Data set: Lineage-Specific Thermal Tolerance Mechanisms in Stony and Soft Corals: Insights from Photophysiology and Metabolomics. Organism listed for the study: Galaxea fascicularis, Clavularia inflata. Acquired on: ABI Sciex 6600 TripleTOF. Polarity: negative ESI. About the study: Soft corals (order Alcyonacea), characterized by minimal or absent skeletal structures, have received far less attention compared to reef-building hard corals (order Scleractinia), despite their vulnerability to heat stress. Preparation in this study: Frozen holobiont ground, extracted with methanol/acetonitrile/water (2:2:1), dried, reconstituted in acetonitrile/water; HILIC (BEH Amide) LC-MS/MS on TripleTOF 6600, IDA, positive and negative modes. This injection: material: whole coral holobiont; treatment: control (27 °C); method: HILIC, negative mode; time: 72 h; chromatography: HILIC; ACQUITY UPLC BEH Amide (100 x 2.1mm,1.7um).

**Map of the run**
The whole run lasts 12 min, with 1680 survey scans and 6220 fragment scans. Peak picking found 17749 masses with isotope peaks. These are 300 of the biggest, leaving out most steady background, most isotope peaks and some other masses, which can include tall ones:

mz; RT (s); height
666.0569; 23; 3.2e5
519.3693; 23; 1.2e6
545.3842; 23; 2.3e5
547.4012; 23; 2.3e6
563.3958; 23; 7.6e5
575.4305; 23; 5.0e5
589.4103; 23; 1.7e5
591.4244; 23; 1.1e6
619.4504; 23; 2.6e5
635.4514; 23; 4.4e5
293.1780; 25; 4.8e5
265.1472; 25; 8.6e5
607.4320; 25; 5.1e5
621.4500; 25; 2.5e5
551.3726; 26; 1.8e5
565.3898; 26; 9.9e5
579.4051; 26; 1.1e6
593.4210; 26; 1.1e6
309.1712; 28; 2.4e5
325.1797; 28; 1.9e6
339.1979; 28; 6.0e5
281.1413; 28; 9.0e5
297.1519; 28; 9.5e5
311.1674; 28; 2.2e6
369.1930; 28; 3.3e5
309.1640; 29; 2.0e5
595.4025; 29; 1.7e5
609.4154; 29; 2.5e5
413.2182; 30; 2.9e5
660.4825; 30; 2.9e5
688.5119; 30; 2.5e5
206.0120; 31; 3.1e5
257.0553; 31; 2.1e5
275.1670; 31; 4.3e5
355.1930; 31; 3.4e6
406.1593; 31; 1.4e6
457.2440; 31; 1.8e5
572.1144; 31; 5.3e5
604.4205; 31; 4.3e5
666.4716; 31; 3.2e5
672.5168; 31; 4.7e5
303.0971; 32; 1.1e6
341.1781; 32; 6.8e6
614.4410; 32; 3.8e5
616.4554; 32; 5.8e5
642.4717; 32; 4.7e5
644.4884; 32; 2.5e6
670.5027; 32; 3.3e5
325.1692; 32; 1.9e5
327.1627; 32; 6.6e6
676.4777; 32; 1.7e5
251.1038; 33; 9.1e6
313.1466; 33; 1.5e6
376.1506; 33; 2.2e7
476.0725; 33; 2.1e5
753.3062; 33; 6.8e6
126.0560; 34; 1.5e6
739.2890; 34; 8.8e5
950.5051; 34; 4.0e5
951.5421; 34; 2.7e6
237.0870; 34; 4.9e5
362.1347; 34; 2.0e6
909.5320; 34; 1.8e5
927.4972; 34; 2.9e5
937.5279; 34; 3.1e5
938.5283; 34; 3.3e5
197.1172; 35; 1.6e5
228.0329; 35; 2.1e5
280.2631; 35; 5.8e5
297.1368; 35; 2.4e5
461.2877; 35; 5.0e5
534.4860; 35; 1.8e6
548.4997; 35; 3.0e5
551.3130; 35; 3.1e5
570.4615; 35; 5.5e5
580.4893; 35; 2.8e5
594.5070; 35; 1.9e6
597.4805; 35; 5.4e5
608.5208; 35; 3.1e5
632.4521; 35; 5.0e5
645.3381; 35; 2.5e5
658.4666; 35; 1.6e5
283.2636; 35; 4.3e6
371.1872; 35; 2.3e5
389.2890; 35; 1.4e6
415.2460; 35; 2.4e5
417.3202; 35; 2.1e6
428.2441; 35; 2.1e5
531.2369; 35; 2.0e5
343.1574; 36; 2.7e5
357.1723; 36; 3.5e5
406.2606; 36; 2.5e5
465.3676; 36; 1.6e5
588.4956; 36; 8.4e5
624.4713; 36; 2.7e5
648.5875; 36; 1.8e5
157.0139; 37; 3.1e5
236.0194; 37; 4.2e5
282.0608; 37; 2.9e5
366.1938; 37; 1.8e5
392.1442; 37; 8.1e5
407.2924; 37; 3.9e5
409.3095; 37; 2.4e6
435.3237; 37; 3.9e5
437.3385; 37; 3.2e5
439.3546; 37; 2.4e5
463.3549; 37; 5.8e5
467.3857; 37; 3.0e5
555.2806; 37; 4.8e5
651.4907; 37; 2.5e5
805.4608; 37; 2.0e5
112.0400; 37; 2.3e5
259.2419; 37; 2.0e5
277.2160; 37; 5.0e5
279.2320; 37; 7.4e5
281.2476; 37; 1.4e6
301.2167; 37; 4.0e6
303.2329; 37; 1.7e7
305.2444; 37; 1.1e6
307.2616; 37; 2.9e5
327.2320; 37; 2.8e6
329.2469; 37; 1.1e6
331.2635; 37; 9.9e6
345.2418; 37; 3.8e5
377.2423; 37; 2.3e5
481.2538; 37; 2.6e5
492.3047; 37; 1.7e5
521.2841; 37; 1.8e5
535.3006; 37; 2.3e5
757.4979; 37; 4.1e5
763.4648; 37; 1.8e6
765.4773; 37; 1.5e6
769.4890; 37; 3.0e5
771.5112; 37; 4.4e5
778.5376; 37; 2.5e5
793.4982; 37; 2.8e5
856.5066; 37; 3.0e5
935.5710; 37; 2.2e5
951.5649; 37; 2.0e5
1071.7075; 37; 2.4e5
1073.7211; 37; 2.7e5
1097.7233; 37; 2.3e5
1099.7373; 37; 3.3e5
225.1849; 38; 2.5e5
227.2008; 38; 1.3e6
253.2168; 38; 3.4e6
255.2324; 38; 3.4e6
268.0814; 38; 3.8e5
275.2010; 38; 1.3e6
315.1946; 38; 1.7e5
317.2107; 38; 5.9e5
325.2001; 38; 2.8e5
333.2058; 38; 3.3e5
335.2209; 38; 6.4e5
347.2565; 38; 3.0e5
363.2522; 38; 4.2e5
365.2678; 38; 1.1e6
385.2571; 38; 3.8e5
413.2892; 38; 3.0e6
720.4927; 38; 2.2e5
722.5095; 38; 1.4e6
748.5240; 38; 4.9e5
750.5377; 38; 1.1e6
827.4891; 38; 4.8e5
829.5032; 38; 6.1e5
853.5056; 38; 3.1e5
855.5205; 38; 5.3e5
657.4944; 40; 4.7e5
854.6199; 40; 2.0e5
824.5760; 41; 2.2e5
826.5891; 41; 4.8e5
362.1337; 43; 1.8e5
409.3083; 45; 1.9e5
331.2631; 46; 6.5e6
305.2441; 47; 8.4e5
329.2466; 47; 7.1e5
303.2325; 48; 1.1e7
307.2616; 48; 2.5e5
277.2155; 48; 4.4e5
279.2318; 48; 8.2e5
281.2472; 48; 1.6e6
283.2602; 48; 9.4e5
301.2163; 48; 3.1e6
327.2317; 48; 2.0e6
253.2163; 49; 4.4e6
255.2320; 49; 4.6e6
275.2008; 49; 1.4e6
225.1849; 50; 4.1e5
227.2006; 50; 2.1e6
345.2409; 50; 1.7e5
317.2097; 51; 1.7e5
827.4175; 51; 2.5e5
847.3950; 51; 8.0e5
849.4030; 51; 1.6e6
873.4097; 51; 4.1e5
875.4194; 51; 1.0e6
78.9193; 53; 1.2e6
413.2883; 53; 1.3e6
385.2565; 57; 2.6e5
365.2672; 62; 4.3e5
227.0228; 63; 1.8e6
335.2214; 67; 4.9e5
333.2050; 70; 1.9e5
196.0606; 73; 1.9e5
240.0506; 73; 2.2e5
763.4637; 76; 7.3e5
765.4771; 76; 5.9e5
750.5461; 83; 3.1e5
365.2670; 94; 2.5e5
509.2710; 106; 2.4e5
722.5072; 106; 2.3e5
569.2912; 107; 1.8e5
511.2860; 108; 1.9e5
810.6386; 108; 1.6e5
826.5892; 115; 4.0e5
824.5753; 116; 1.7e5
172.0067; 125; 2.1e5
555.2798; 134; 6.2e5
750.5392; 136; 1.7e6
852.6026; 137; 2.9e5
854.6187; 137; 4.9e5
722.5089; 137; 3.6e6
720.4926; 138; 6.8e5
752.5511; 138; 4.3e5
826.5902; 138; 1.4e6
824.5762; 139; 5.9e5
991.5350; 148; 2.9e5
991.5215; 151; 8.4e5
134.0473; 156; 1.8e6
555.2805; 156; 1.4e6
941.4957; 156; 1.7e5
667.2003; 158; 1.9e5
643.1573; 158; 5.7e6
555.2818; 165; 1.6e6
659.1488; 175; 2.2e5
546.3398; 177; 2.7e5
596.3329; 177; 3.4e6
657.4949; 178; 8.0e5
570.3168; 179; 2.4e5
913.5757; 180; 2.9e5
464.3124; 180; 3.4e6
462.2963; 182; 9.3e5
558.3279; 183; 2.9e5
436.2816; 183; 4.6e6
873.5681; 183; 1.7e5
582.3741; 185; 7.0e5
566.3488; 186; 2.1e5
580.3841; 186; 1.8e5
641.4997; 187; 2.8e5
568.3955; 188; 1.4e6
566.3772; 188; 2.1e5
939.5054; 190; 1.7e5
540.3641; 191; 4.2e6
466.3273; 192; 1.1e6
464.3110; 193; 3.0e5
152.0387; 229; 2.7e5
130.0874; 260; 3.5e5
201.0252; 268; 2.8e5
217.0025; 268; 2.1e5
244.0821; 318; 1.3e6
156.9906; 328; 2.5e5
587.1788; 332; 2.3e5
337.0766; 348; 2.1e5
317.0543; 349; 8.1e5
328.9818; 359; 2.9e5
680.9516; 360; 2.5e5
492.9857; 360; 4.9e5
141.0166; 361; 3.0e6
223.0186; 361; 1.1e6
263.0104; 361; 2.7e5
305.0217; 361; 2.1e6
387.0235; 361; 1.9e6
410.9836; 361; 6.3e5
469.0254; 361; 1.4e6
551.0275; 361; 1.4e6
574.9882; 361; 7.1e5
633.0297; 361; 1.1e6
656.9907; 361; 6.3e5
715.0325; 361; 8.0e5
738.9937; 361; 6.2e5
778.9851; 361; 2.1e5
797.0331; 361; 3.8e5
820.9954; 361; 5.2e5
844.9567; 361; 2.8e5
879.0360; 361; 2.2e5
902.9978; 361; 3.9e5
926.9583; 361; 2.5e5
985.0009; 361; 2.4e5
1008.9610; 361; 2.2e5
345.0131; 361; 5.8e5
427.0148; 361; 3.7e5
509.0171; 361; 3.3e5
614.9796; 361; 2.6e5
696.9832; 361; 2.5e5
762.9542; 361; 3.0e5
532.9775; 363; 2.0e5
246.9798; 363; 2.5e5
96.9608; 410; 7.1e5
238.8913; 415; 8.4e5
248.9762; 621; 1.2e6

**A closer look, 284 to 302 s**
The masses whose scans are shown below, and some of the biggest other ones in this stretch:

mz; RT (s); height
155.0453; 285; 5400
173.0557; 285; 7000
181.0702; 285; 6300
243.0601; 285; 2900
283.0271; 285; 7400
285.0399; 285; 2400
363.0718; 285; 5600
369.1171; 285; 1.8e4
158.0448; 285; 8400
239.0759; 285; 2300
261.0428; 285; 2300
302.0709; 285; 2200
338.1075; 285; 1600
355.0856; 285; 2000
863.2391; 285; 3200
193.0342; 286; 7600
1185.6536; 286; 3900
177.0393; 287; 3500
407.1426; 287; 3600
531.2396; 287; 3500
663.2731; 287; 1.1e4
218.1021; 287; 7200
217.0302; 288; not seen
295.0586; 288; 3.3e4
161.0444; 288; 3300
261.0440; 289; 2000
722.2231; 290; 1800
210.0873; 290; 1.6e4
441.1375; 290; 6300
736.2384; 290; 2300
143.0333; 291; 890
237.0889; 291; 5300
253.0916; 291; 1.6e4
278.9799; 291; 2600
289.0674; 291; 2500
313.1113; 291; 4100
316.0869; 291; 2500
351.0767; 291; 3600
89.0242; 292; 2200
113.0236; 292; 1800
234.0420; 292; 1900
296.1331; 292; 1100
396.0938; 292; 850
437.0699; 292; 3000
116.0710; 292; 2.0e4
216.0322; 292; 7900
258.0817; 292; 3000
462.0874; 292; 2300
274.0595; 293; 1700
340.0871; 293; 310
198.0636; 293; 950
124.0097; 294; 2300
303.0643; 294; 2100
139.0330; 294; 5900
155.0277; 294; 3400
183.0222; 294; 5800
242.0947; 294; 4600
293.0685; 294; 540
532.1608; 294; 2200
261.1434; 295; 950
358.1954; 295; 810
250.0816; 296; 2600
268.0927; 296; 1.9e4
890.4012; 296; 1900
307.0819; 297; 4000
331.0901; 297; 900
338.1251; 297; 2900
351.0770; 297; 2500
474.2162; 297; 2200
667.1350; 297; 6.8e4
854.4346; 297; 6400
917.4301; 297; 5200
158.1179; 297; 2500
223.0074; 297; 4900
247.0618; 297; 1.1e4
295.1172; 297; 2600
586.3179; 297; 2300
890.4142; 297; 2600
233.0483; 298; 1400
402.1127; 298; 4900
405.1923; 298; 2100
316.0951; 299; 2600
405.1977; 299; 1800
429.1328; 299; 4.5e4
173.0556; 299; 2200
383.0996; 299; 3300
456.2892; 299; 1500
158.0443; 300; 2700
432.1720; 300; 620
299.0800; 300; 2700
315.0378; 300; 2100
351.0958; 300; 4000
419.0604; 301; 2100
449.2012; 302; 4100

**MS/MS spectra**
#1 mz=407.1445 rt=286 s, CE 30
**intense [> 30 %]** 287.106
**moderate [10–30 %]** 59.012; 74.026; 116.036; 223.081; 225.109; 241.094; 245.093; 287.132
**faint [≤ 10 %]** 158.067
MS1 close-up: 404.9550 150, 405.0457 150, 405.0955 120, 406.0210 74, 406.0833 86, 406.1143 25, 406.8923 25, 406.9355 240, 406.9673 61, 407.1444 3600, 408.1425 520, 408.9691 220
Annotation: Losses from the precursor: C6H10O5 to 245.093. Small ions: 74.026 C2H4NO2-, 59.012 C2H3O2-.

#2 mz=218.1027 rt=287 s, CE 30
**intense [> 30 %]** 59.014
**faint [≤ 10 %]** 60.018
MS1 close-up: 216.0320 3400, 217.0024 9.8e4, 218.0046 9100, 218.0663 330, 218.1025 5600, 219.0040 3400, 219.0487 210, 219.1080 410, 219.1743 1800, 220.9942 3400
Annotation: The ion is C9H16NO5-. Estimated probability 0.98.
Peak formulas, by exact mass:
  59.014: C2H3O2-

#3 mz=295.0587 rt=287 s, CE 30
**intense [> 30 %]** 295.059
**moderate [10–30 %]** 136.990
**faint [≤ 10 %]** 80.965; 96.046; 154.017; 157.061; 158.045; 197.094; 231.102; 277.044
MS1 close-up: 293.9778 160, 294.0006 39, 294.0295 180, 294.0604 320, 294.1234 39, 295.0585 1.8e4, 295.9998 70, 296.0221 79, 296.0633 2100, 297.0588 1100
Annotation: Ion formula probably C9H15N2O7S-. Estimated probability 0.50.
Peak formulas, by exact mass:
  295.059: precursor
  197.094: C9H13N2O3- loss of H2O4S
  158.045: C6H8NO4-
  157.061: C6H9N2O3-
  154.017: C3H8NO4S-
  136.990: C3H5O4S-
  96.046: C5H6NO-
  80.965: HO3S-

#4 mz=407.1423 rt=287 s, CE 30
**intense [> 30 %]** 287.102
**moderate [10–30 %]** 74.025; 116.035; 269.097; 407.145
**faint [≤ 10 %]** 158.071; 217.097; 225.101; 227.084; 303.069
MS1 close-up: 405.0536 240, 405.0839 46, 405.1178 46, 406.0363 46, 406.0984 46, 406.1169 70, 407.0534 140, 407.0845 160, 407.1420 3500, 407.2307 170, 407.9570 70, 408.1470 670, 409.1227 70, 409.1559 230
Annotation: Small ions: 74.025 C2H4NO2-. Candidate ion formulas, none certain: C19H23N2O8-, score 0.45.

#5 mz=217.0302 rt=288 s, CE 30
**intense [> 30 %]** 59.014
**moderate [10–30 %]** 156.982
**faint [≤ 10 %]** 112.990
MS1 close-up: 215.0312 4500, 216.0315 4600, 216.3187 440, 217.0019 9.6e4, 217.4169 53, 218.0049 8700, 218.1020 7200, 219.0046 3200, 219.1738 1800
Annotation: Small ions: 59.014 C2H3O2-. Candidate ion formulas, none certain: C7H9N2O4S-, score 0.17.

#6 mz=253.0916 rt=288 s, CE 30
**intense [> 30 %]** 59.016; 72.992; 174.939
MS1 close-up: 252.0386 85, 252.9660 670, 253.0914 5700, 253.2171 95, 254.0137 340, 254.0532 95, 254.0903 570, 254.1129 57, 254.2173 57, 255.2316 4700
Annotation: The ion is C9H17O8-. A better scan would help confirm this. Much of the strong signal is not assigned to this ion.

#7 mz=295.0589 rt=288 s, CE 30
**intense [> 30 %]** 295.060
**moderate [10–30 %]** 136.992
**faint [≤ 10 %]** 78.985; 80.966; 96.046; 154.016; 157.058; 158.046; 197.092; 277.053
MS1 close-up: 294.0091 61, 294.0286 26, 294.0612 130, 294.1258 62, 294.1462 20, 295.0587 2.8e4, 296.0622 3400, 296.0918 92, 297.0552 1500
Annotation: Ion formula probably C9H15N2O7S-. Estimated probability 0.50.
Peak formulas, by exact mass:
  295.060: precursor
  197.092: C9H13N2O3- loss of H2O4S
  158.046: C6H8NO4-
  154.016: C3H8NO4S-
  136.992: C3H5O4S-
  96.046: C5H6NO-
  80.966: HO3S-
  78.985: CH3O2S-

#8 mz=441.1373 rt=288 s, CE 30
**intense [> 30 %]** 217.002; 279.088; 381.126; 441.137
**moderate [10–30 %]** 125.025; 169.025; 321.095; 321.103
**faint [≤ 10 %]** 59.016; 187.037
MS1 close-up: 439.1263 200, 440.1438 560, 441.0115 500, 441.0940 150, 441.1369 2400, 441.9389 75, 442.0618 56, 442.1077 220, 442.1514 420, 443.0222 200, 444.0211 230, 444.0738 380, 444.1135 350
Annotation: The ion is C20H25O11-. A better scan would help confirm this.

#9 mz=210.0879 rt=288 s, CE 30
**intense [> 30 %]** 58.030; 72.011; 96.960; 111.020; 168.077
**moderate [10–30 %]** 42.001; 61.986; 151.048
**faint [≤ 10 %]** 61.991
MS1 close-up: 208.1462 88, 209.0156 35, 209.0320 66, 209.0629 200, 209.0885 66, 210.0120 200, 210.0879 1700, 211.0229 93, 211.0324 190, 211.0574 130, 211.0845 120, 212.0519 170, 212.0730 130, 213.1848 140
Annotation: Ion formula probably C9H12N3O3-. A better scan would help confirm this. Estimated probability 0.87.
Peak formulas, by exact mass:
  168.077: C7H10N3O2- loss of C2H2O
  111.020: C4H3N2O2- loss of C5H9NO
  58.030: C2H4NO-

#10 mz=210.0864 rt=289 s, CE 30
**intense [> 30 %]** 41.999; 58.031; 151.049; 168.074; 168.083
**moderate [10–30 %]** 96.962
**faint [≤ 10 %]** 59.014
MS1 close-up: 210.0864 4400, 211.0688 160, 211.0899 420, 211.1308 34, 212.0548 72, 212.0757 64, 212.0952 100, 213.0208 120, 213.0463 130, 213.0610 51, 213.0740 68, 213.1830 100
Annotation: Ion formula probably C9H12N3O3-. A better scan would help confirm this. Much of the strong signal is not assigned to this ion.

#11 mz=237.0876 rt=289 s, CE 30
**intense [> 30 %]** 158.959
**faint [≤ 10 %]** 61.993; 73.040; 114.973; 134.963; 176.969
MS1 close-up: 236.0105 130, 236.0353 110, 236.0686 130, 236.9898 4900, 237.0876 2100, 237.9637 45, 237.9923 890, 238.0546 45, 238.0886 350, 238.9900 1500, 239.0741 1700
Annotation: Ion formula probably C11H13N2O4-. Much of the strong signal is not assigned to this ion. The spectrum may be mixed.

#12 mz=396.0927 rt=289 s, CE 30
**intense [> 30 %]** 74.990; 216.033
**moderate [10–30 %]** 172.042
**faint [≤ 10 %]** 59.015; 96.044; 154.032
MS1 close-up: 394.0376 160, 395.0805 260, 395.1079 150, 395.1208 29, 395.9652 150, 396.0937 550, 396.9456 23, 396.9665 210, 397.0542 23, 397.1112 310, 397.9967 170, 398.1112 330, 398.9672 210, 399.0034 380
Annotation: Losses from the precursor: C6H12O6 to 216.033. Candidate ion formulas, none certain: C14H22NO10S-, score 0.53; C18H22NO5S2-, score 0.23. If right, neutral C14H23NO10S, [M-H]-. Assuming C14H22NO10S-: fragments: 216.033 C8H10NO4S-, 172.042 C7H10NO2S-, 74.990 C2H3OS-.

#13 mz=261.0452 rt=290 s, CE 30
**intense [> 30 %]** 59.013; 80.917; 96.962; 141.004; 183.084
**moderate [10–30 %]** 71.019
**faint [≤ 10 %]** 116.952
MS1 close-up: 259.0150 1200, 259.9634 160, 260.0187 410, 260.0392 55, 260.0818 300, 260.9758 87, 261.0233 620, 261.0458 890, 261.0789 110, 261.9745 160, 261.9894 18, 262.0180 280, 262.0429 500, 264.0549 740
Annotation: Reads as inorganic or metal-containing ion. A better scan would help confirm this. Estimated probability 0.78.

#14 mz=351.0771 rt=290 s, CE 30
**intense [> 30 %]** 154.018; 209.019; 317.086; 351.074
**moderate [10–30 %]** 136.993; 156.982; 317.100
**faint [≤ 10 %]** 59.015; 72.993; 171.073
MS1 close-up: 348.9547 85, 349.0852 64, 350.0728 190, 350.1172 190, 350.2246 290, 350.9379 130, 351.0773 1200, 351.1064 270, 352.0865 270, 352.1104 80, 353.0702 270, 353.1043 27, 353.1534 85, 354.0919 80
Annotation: Small ions: 72.993 C2HO3-, 59.015 C2H3O2-.

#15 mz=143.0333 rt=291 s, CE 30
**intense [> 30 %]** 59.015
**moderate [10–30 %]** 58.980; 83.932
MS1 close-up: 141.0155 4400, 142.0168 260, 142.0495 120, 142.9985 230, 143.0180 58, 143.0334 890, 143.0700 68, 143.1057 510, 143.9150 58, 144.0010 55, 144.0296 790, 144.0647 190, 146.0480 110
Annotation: Ion formula probably C6H7O4-. Estimated probability 0.65.
Peak formulas, by exact mass:
  59.015: C2H3O2- loss of C4H4O2

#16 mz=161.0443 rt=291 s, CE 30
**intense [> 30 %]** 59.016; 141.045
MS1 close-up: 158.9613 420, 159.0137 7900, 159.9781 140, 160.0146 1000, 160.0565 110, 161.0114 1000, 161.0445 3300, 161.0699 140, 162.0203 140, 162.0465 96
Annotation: The ion is C6H9O5-. A better scan would help confirm this. Estimated probability 0.91.
Ranked candidates for C6H10O5 [M-H]-:
  22% 1-Deoxy-erythro-hexo-2,3-diulose, CC(=O)C1(O)OCC(O)C1O
  7% 2-(hydroxymethyl)-3,4-dihydro-2H-pyran-3,4,6-triol, OCC1OC(O)=CC(O)C1O
  7% 2-deoxy-glucono-1,5-lactone, O=C1CC(O)C(O)C(CO)O1
  64% other
Peak formulas, by exact mass:
  59.016: C2H3O2-

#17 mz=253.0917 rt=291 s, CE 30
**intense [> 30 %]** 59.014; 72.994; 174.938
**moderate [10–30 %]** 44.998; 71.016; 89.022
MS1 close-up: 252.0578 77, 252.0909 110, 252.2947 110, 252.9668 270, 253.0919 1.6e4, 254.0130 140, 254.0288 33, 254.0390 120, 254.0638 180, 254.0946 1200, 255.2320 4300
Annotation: The ion is C9H17O8-. A better scan would help confirm this. Estimated probability 0.98.
Ranked candidates:
  25% 2-(alpha-galactosyl)glycerol, OCC(CO)OC1OC(CO)C(O)C(O)C1O as [M-H]-
  5% 3-ethoxy-6-(hydroxymethyl)oxane-2,4,5-triol, CCOC1C(O)OC(CO)C(O)C1O as [M+HCOO]-
  4% Methyl beta-galactoside, COC1OC(CO)C(O)C(O)C1O as [M+CH3COO]-
  4% 6-(ethoxymethyl)oxane-2,3,4,5-tetrol, CCOCC1OC(O)C(O)C(O)C1O as [M+HCOO]-
  3% Quebrachitol, COC1C(O)C(O)C(O)C(O)C1O as [M+CH3COO]-
  59% other
Peak formulas, by exact mass:
  72.994: C2HO3-
  59.014: C2H3O2-
  44.998: CHO2-

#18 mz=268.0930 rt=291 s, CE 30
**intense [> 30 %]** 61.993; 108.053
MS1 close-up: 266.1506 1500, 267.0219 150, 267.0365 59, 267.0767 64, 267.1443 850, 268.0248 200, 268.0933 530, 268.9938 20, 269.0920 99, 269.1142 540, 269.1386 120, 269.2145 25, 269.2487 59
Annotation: Ion formula probably C10H19ClNO5-. This ion alone may not settle the call. Estimated probability 0.64.

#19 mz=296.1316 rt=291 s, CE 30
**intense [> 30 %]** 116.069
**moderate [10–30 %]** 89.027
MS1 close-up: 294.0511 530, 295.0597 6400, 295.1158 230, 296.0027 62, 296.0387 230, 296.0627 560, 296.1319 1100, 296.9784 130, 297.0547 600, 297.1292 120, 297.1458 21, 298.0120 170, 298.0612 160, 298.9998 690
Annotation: Ion formula probably C12H18N5O4-. A better scan would help confirm this. Estimated probability 0.77.

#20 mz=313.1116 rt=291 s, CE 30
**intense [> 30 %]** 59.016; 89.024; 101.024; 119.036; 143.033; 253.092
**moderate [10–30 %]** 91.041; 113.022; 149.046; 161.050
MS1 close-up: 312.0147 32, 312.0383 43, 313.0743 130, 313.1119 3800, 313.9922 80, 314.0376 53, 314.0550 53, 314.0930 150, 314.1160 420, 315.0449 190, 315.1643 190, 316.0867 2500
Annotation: Comes out with scan 6, and together they fit one molecule, C9H18O8, as [M-H]- there and [M+CH3COO]- here. The ion is then C11H21O10-.
Peak formulas, by exact mass:
  253.092: C9H17O8- loss of C2H4O2
  149.046: C5H9O5-
  143.033: C6H7O4-
  119.036: C4H7O4-
  101.024: C4H5O3-
  91.041: C3H7O3-
  89.024: C3H5O3-

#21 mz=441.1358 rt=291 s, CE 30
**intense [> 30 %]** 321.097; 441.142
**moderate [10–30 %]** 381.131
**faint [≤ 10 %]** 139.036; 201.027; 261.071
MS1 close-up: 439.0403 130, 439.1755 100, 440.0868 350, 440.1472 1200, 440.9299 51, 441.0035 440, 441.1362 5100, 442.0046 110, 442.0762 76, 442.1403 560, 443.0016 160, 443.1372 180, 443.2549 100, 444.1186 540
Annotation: The ion is C20H25O11-. A better scan would help confirm this. Estimated probability 0.94.
Peak formulas, by exact mass:
  441.142: precursor
  321.097: C16H17O7-

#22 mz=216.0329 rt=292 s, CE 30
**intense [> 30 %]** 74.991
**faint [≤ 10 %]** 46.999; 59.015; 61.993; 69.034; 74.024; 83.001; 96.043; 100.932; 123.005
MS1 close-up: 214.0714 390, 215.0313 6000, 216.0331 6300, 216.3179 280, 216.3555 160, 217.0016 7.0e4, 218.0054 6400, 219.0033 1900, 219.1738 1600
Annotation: Ion formula probably C8H10NO4S-. Estimated probability 0.50.
Peak formulas, by exact mass:
  74.991: C2H3OS-
  69.034: C4H5O-

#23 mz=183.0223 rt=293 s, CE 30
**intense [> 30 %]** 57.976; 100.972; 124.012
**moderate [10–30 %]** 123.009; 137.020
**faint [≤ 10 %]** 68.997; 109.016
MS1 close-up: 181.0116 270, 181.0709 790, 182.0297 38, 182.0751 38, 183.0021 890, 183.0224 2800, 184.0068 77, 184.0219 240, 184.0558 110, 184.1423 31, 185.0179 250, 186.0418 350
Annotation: Ion formula probably C7H7N2O2S-. Much of the strong signal is not assigned to this ion.

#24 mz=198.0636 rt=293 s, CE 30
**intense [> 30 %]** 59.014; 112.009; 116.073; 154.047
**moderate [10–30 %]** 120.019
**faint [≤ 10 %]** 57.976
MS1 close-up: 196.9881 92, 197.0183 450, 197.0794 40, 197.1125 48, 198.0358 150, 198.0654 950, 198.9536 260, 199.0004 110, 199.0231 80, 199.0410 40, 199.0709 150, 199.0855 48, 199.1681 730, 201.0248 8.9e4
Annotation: Losses from the precursor: C6H6 to 120.019. Small ions: 59.014 C2H3O2-.

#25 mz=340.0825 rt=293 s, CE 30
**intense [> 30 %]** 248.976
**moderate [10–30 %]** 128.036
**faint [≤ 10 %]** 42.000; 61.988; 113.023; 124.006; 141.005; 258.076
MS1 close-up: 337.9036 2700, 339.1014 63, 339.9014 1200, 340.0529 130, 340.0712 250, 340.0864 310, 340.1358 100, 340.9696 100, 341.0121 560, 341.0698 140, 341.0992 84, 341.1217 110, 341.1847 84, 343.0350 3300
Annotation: Candidate ion formulas, none certain: C15H18NO6S-, score 0.43.

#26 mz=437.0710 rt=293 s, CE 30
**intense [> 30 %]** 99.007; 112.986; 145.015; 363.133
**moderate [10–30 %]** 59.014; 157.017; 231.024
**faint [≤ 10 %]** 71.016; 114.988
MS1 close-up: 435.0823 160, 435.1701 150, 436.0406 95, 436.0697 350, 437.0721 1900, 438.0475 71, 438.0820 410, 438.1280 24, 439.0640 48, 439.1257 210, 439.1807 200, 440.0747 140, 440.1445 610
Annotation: Ion C18H12F7N2O3-, likely [M-H]- of C18H13F7N2O3; structure open. A better scan would help confirm this. Estimated probability 0.76.
Ranked candidates for C18H13F7N2O3 [M-H]-:
  39% O=C(NN=Cc1ccc(F)cc1)c1cc(OCC(F)(F)F)ccc1OCC(F)(F)F
  61% other
Peak formulas, by exact mass:
  112.986: C2F3O2-
  59.014: C2H3O2-

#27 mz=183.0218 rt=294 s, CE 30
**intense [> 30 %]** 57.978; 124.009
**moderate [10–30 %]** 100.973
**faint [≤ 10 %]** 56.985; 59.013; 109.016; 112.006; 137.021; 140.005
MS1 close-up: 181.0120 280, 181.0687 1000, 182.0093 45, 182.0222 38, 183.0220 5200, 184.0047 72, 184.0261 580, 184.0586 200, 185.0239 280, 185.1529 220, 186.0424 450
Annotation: Ion formula probably C7H7N2O2S-. Estimated probability 0.80.

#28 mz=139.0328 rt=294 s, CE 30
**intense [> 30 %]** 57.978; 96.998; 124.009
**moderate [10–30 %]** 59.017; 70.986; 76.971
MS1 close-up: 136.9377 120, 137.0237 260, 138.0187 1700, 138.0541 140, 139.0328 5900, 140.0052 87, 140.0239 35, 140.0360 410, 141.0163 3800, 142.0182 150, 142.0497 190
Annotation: Ion formula probably C6H7N2S-. A better scan would help confirm this. Much of the strong signal is not assigned to this ion.

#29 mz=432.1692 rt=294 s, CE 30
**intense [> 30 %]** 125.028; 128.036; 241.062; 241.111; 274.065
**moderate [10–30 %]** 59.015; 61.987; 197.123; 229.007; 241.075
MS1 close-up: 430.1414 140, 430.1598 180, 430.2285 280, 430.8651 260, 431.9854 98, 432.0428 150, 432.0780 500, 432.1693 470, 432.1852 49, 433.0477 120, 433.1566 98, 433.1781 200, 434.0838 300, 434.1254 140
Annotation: Small ions: 59.015 C2H3O2-. The spectrum may be mixed.

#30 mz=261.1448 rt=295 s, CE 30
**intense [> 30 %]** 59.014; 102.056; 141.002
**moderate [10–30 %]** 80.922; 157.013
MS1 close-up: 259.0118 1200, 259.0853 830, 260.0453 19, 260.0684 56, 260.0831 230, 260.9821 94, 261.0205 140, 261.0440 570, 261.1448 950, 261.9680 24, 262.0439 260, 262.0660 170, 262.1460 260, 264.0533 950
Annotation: Ion formula probably C11H21N2O5-. This ion alone may not settle the call. Much of the strong signal is not assigned to this ion.

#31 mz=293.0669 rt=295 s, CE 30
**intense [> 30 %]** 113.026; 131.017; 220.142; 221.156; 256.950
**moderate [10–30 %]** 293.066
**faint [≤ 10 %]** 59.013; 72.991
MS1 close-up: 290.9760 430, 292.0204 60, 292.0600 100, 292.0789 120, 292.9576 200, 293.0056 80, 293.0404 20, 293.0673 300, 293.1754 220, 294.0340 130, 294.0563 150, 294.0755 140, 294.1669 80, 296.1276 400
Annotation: Ion formula probably C14H13O7-. A better scan would help confirm this. Much of the strong signal is not assigned to this ion. The spectrum may be mixed.

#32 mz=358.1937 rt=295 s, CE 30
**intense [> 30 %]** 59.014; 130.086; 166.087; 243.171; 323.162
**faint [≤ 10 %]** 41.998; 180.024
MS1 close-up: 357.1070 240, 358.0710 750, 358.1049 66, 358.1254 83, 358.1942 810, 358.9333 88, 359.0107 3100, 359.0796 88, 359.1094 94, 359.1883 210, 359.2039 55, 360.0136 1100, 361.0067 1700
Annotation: Ion C16H28N3O6-, likely [M-H]- of C16H29N3O6; structure open. Estimated probability 0.91. Likely class: Polypeptides. A better scan would help confirm this. The spectrum may be mixed.
Ranked candidates for C16H29N3O6 [M-H]-:
  4% Asp-Ile-Leu, CCC(C)C(NC(=O)C(N)CC(=O)O)C(=O)NC(CC(C)C)C(=O)O
  4% Asp-Ile-Ile, CCC(C)C(NC(=O)C(NC(=O)C(N)CC(=O)O)C(C)CC)C(=O)O
  3% Asp-Leu-Leu, CC(C)CC(NC(=O)C(CC(C)C)NC(=O)C(N)CC(=O)O)C(=O)O
  3% Asp-Leu-Ile, CCC(C)C(NC(=O)C(CC(C)C)NC(=O)C(N)CC(=O)O)C(=O)O
  86% other
Peak formulas, by exact mass:
  323.162: C16H23N2O5- loss of H2O + NH3
  243.171: C12H23N2O3-
  180.024: C3H6N3O6-
  166.087: C9H12NO2-
  130.086: C6H12NO2-
  59.014: C2H3O2-
  41.998: CNO-

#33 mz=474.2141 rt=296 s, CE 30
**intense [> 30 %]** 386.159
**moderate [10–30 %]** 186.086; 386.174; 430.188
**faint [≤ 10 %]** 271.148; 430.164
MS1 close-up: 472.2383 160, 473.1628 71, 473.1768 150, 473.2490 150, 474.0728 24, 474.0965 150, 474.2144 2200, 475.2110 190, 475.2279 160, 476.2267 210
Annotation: Ion formula probably C19H32N5O9-. Estimated probability 0.68.

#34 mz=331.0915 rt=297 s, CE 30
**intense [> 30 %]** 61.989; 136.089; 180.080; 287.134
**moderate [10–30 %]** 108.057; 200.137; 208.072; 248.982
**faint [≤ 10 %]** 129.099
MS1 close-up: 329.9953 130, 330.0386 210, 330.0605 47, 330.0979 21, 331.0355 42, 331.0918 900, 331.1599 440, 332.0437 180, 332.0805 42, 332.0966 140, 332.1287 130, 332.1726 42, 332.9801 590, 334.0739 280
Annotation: Ion formula probably C15H20ClO6-. This ion alone may not settle the call. Estimated probability 0.77.

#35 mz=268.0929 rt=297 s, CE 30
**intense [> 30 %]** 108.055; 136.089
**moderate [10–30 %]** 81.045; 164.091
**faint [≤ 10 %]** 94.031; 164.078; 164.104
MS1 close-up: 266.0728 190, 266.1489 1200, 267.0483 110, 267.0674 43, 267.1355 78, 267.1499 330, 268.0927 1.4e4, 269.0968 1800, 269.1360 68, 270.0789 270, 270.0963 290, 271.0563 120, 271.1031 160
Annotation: Candidate ion formulas, none certain: C11H14N3O5-, score 0.87. If right, neutral C11H15N3O5, [M-H]-. Assuming C11H14N3O5-: assigned product ions: 136.089 C7H10N3-, 108.055 C5H6N3-, 94.031 C5H4NO-, 81.045 C4H5N2-.

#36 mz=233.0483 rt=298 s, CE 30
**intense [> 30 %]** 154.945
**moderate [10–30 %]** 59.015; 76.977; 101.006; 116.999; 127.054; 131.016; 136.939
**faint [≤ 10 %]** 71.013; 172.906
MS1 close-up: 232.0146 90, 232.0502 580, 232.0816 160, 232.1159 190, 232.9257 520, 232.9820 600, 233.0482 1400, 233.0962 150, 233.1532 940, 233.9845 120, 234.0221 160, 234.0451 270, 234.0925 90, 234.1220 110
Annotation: Small ions: 71.013 C3H3O2-, 59.015 C2H3O2-. The spectrum may be mixed.

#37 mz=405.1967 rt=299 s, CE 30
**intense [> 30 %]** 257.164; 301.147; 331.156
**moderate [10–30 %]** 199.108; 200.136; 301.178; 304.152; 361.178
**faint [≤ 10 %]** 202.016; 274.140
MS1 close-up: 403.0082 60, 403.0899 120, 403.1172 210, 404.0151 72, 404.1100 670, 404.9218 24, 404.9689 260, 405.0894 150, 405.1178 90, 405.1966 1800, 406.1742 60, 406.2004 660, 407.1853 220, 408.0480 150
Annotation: Ion formula probably C16H29N4O8-. This ion alone may not settle the call. Estimated probability 0.56.
Peak formulas, by exact mass:
  304.152: C12H22N3O6-
  301.178: C14H25N2O5-
  274.140: C11H20N3O5-
  257.164: C11H21N4O3-
  199.108: C9H15N2O3-

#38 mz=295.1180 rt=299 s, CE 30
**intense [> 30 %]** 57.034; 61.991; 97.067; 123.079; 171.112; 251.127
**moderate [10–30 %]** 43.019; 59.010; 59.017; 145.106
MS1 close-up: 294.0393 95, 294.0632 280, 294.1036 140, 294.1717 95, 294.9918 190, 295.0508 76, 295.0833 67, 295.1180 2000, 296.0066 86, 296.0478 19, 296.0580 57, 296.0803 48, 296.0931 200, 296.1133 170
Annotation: Ion formula probably C15H19O6-. A better scan would help confirm this. Estimated probability 0.88.
Peak formulas, by exact mass:
  251.127: C14H19O4- loss of CO2
  97.067: C6H9O-
  57.034: C3H5O-
  43.019: C2H3O-

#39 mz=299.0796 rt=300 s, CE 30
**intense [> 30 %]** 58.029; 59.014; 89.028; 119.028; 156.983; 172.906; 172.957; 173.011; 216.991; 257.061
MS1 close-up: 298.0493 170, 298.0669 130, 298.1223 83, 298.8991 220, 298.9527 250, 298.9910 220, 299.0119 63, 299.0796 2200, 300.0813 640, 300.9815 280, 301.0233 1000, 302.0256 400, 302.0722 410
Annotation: Small ions: 59.014 C2H3O2-, 58.029 C2H4NO-.

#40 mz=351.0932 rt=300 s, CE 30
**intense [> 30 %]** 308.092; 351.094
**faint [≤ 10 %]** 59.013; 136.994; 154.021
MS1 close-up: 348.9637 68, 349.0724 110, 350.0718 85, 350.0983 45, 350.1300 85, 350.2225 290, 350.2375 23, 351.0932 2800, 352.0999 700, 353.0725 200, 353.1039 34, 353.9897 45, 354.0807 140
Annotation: Losses from the precursor: HNCO to 308.092. Small ions: 59.013 C2H3O2-.

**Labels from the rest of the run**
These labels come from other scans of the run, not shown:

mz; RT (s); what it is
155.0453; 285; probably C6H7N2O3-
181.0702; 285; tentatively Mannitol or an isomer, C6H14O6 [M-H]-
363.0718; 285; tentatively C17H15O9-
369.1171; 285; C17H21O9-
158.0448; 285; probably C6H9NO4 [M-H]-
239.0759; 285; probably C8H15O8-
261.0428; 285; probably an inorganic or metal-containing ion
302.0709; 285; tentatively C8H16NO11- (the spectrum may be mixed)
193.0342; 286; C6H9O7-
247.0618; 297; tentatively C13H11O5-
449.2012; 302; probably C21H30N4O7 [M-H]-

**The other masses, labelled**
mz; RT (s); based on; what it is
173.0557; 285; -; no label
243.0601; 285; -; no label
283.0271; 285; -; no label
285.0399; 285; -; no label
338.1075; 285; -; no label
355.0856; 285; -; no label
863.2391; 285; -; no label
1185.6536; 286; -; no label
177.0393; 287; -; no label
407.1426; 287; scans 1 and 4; no label
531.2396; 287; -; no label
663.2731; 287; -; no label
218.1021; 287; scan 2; C9H16NO5-
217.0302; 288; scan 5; no label
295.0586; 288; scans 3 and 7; tentatively C9H15N2O7S-
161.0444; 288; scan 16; probably C6H9O5-
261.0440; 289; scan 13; probably an inorganic or metal-containing ion
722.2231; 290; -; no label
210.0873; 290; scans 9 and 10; tentatively C9H12N3O3-
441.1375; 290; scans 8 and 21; probably C20H25O11-
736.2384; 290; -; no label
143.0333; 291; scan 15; tentatively C6H7O4-
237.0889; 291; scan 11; tentatively C11H13N2O4- (the spectrum may be mixed)
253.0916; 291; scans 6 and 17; probably C9H17O8- (the spectrum may be mixed), which with 313.1113, 289.0674 and 316.0869 fits [M-H]- of C9H18O8
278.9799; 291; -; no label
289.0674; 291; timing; probably [M+Cl]- of the molecule that gives 253.0916 (C9H18O8)
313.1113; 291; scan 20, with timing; probably [M+CH3COO]- of the molecule that gives 253.0916 (C9H18O8)
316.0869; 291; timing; probably [M+NO3]- of the molecule that gives 253.0916 (C9H18O8)
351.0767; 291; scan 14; no label
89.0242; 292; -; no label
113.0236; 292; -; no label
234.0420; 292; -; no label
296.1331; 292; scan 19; tentatively C12H18N5O4-
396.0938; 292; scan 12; no label
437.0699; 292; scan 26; probably C18H13F7N2O3 [M-H]-
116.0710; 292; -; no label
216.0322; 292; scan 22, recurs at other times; tentatively C8H10NO4S- (perhaps background, or a peak's tail)
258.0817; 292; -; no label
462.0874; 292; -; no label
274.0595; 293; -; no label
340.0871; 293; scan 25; no label
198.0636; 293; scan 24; no label
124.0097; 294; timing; probably an in-source fragment of the molecule that gives 139.0330 (tentatively C6H7N2S-)
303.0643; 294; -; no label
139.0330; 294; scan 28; tentatively C6H7N2S- (the spectrum may be mixed)
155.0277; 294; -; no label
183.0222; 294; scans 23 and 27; tentatively C7H7N2O2S- (the spectrum may be mixed)
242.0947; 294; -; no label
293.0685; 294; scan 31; tentatively C14H13O7- (the spectrum may be mixed)
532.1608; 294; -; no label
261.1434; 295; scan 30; tentatively C11H21N2O5- (the spectrum may be mixed)
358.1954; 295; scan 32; probably C16H29N3O6 [M-H]- (the spectrum may be mixed)
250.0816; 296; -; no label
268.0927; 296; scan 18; tentatively C10H19ClNO5-
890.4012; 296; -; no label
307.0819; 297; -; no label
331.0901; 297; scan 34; tentatively C15H20ClO6-
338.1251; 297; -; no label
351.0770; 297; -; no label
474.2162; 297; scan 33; tentatively C19H32N5O9-
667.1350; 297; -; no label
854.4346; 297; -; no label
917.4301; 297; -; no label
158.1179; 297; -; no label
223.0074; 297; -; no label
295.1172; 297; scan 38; tentatively C15H19O6-
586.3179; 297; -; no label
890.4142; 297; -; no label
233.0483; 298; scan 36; no label
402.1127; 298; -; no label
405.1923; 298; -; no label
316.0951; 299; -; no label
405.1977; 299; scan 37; tentatively C16H29N4O8-
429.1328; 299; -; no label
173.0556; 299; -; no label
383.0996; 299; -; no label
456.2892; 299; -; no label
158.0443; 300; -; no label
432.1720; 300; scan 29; no label
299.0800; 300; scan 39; no label
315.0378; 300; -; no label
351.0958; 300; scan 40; no label
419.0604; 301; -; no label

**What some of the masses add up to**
- At 291 s, 4 masses probably come from one molecule, C9H18O8: 253.0916 [M-H]-, 313.1113 [M+CH3COO]-, 289.0674 [M+Cl]- and 316.0869 [M+NO3]-.